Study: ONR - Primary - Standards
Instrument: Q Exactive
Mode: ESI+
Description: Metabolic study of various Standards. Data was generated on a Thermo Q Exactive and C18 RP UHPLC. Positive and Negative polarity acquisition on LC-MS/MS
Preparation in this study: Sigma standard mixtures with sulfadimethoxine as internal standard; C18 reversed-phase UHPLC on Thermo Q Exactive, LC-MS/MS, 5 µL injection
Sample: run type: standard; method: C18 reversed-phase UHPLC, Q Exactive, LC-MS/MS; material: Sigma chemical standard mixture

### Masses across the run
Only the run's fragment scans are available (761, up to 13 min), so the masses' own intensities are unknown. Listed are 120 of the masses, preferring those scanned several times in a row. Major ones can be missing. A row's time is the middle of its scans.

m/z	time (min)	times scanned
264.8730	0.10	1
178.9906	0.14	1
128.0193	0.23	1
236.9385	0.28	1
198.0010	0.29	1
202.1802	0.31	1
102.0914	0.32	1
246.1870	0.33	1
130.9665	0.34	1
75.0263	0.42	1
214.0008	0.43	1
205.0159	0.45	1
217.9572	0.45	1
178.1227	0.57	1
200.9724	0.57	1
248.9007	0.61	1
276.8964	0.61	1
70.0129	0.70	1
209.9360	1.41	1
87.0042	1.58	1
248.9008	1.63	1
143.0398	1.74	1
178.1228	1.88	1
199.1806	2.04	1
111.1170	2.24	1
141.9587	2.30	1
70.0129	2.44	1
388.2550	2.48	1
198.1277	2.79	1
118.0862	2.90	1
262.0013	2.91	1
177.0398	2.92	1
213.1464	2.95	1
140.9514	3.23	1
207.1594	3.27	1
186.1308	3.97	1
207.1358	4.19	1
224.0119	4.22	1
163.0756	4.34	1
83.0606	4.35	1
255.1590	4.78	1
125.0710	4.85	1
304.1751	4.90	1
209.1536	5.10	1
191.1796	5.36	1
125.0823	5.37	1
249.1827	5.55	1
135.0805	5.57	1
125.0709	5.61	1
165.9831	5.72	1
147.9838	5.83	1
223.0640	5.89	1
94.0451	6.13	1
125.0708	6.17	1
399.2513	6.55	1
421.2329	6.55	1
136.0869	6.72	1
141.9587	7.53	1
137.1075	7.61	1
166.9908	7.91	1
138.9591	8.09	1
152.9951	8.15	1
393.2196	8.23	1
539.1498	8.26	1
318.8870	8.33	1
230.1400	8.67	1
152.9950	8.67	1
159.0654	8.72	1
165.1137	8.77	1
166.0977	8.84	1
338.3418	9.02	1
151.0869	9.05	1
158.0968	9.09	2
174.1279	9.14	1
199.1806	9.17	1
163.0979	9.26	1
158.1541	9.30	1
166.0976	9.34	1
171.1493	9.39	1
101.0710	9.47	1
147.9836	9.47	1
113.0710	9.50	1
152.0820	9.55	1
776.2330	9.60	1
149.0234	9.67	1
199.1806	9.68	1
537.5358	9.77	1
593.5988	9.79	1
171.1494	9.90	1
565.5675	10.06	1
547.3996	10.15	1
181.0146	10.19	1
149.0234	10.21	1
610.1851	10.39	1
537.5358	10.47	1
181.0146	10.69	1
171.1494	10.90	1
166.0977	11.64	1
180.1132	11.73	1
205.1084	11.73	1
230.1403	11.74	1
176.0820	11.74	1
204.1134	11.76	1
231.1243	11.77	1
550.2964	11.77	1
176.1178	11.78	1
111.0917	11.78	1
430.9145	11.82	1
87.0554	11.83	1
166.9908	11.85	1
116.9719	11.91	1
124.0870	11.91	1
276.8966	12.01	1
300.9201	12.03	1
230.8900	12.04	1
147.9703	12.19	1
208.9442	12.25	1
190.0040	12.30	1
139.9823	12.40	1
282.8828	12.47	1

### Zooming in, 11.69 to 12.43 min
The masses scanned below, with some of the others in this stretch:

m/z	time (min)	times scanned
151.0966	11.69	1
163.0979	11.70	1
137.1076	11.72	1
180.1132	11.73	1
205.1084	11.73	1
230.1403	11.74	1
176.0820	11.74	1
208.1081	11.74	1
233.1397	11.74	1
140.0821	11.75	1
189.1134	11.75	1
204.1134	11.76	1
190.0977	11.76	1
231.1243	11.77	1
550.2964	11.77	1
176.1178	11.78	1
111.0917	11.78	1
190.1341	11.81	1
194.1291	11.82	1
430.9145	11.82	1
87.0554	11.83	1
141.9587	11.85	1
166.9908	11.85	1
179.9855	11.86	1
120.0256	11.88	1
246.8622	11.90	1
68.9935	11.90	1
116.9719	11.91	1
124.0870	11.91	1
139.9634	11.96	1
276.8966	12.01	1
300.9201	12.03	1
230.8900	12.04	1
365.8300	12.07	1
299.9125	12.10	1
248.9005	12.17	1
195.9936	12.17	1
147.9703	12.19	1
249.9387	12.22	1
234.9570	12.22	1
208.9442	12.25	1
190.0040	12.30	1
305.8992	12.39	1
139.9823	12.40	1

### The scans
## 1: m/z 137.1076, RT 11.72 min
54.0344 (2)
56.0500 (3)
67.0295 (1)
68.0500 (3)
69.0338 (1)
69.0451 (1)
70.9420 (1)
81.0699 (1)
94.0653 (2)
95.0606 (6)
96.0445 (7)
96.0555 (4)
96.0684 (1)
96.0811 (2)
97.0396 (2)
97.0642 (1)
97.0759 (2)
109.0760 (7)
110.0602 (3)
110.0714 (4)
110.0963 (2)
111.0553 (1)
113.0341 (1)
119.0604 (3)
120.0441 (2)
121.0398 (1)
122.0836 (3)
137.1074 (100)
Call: The ion is C8H13N2+. Estimated probability 0.98.
Candidates for C8H12N2 [M+H]+, with the chance of each:
  2-ethyl-3,5-dimethylpyrazine, CCc1ncc(C)nc1C: 0.14
  2,3,5,6-Tetramethylpyrazine, Cc1nc(C)c(C)nc1C: 0.06
  3-Ethyl-2,5-dimethylpyrazine, CCc1nc(C)cnc1C: 0.06
  2-Isopropyl-5-methylpyrazine, Cc1cnc(C(C)C)cn1: 0.04
  5-Ethyl-2,3-dimethylpyrazine, CCc1cnc(C)c(C)n1: 0.03
  other: 0.67
Peaks:
  54.0344 C3H4N+
  56.0500 C3H6N+
  67.0295 C3H3N2+
  68.0500 C4H6N+
  69.0451 C3H5N2+
  81.0699 C6H9+
  94.0653 C6H8N+
  95.0606 C5H7N2+
  96.0811 C6H10N+
  97.0759 C5H9N2+
  109.0760 C6H9N2+
  110.0963 C7H12N+
  122.0836 C7H10N2+•
  137.1074 C8H13N2+ (precursor)

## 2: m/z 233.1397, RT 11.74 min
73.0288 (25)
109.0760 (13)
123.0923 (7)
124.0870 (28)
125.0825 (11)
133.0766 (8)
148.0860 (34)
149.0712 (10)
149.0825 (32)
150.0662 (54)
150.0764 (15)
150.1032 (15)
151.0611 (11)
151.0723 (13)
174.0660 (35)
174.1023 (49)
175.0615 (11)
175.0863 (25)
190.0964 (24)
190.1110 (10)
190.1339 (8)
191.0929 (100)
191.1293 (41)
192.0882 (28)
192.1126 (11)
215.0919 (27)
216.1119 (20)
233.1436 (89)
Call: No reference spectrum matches. Ranked ion formulas (unconfirmed): C12H17N4O+ 0.79. Under C12H17N4O+: assigned product ions: 192.1126 C10H14N3O+, 191.1293 C10H15N4+, 191.0929 C9H11N4O+, 190.1339 C11H16N3+, 175.0863 C10H11N2O+, 175.0615 C8H7N4O+, 174.1023 C10H12N3+, 174.0660 C9H8N3O+, 151.0611 C6H7N4O+, 150.1032 C8H12N3+, 150.0662 C7H8N3O+, 149.0825 C7H9N4+, 149.0712 C8H9N2O+, 133.0766 C8H9N2+, 125.0825 C5H9N4+, 124.0870 C6H10N3+, 123.0923 C7H11N2+, 109.0760 C6H9N2+. Neutral losses: NH3 to 216.1119, C2H2O to 191.1293, C3H6 to 191.0929, C3H9N to 174.0660.

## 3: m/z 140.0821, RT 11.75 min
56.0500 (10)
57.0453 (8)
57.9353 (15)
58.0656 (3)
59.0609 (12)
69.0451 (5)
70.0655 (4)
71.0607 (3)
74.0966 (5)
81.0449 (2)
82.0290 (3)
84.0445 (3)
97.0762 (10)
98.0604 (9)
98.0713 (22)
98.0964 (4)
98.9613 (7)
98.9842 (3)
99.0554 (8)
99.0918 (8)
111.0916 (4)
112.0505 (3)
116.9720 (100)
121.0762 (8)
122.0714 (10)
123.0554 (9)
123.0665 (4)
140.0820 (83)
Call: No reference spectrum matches. No formula scored well. Neutral losses: H2O to 122.0714, C2H2O to 98.0713, HNCO to 97.0762.

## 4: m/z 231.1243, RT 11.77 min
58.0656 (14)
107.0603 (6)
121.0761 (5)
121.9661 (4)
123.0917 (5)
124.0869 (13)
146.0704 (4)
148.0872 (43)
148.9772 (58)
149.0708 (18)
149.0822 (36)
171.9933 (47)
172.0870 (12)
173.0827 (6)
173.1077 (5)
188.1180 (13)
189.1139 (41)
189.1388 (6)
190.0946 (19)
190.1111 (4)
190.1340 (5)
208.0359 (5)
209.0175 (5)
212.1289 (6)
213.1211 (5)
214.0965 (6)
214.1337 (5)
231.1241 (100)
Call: The ion is C12H15N4O+. This scan alone may not settle the call. Estimated probability 0.93.
Peaks:
  58.0656 C3H8N+
  107.0603 C6H7N2+
  121.0761 C7H9N2+
  123.0917 C7H11N2+
  124.0869 C6H10N3+
  148.0872 C8H10N3+
  149.0708 C8H9N2O+
  149.0822 C7H9N4+
  172.0870 C10H10N3+
  173.0827 C9H9N4+
  173.1077 C11H13N2+
  188.1180 C11H14N3+
  189.1139 C10H13N4+
  231.1241 C12H15N4O+ (precursor)

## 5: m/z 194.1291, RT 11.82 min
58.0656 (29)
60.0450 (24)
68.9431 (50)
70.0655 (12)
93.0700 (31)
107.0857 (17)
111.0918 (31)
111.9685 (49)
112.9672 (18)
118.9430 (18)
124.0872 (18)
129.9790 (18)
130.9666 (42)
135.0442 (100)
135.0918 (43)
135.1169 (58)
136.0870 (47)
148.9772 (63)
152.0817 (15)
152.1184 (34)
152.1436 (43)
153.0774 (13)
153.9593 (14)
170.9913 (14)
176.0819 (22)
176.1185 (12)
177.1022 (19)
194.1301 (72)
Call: The ion is C10H16N3O+. Another ion of the same compound would help confirm this.

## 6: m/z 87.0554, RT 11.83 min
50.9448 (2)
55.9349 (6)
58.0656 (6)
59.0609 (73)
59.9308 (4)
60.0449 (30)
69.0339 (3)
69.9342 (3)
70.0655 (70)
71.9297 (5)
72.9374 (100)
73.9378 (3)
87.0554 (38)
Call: C3H7N2O+; most likely C3H6N2O as [M+H]+. No structure assigned.

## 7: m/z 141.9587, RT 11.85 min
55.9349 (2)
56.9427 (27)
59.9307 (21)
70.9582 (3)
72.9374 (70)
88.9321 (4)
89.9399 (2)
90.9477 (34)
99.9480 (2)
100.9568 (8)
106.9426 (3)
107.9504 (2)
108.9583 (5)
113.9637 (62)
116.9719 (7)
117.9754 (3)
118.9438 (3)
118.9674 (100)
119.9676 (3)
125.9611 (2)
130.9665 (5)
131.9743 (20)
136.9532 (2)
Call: Reads as inorganic or metal-containing ion. Estimated probability 0.80.

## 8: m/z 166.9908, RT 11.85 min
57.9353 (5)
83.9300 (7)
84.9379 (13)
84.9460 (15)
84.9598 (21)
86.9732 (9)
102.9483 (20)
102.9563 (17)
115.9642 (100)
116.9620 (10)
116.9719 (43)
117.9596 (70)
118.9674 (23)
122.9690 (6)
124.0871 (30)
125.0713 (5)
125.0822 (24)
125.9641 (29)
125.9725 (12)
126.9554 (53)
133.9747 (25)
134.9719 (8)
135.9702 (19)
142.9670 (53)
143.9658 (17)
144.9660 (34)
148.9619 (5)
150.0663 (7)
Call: Reads as inorganic or metal-containing ion. Estimated probability 0.80.

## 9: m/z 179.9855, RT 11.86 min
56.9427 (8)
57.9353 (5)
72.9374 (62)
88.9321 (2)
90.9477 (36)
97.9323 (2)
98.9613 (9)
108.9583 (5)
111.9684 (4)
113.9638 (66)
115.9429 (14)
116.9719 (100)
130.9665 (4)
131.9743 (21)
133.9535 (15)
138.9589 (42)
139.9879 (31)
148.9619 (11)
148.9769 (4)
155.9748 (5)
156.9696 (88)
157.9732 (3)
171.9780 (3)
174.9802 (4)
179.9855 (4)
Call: Likely iron adduct ion: FeC5H6N3O+. Estimated probability 0.97.

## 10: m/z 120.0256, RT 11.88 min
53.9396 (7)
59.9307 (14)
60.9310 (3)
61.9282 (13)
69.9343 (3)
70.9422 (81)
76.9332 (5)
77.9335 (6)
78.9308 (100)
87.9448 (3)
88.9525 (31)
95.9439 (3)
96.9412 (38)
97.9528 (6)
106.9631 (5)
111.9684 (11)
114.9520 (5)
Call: Reads as inorganic or metal-containing ion. Estimated probability 0.80.

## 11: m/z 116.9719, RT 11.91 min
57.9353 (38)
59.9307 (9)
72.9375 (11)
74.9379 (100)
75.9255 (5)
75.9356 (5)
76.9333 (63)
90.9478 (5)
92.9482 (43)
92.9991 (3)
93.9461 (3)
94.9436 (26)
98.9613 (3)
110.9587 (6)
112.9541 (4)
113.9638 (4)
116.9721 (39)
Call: Reads as inorganic or metal-containing ion. Estimated probability 0.80.

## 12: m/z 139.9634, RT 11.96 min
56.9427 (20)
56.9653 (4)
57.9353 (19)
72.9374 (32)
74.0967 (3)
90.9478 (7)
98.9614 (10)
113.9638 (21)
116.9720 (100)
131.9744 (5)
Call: Reads as inorganic or metal-containing ion. Estimated probability 0.80.

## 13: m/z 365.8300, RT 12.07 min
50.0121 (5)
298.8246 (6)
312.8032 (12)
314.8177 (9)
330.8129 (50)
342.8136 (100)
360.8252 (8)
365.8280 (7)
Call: Reads as inorganic or metal-containing ion. Estimated probability 0.80.

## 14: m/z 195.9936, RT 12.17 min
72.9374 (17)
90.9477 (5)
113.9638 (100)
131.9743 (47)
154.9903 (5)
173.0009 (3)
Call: Reads as inorganic or metal-containing ion. Estimated probability 0.80.

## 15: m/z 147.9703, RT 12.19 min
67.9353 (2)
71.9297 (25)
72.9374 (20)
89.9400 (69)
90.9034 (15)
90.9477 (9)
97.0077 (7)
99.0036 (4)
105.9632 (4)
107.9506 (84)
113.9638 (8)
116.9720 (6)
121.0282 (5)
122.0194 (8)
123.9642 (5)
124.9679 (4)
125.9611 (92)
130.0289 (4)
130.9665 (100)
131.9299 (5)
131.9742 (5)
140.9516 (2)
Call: Reads as inorganic or metal-containing ion. Estimated probability 0.80.

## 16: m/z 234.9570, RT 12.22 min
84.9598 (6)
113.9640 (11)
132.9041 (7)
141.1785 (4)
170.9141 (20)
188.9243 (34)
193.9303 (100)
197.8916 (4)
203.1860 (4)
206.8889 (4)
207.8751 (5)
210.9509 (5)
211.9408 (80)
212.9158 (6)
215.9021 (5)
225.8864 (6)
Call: Reads as inorganic or metal-containing ion. Estimated probability 0.80.

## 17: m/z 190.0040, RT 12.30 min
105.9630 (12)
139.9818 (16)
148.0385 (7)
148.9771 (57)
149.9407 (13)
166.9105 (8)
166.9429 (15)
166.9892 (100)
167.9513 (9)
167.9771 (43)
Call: Reads as inorganic or metal-containing ion. Estimated probability 0.80.

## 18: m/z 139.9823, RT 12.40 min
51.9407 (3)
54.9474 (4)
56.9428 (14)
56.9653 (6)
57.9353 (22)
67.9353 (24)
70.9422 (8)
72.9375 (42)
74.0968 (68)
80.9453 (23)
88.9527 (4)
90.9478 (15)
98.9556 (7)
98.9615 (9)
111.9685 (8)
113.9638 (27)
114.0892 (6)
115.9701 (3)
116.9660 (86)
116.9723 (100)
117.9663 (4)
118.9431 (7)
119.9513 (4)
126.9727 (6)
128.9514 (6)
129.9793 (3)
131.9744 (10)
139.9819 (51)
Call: Reads as inorganic or metal-containing ion. This scan alone may not settle the call. Estimated probability 0.78.

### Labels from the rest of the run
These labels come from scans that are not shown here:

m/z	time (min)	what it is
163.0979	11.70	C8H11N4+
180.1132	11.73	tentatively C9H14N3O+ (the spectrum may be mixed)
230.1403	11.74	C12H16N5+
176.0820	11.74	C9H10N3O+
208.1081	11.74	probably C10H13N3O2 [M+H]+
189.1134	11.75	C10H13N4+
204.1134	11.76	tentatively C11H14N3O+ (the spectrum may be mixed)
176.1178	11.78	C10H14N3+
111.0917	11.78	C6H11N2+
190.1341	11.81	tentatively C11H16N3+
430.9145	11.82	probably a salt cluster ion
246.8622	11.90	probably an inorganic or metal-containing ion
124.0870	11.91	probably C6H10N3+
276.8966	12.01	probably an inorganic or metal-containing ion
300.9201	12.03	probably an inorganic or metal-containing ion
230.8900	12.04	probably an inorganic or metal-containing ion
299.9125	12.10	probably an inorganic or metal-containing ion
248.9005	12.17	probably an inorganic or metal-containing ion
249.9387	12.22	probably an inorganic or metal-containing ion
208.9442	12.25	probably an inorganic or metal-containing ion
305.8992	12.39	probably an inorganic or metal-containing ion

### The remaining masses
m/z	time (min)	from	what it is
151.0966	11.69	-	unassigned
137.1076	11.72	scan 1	C8H13N2+
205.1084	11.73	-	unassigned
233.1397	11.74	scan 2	unassigned
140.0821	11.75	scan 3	unassigned
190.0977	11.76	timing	probably [M+H-H2O]+ of the molecule that gives 208.1081 (C10H13N3O2)
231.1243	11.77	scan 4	probably C12H15N4O+
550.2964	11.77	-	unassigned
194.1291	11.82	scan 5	probably C10H16N3O+
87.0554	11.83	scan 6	probably C3H6N2O [M+H]+
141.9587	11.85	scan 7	probably an inorganic or metal-containing ion
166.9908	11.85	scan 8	probably an inorganic or metal-containing ion
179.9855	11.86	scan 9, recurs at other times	probably an iron adduct ion (perhaps background, or a peak's tail)
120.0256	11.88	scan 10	probably an inorganic or metal-containing ion
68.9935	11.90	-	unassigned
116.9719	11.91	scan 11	probably an inorganic or metal-containing ion
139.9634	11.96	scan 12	probably an inorganic or metal-containing ion
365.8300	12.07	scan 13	probably an inorganic or metal-containing ion
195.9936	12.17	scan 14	probably an inorganic or metal-containing ion
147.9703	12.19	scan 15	probably an inorganic or metal-containing ion
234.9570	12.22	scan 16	probably an inorganic or metal-containing ion
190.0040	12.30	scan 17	probably an inorganic or metal-containing ion
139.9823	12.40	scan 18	probably an inorganic or metal-containing ion

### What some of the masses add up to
- At 11.74 min, 2 masses probably come from one molecule, C10H13N3O2: 208.1081 [M+H]+ and 190.0977 [M+H-H2O]+.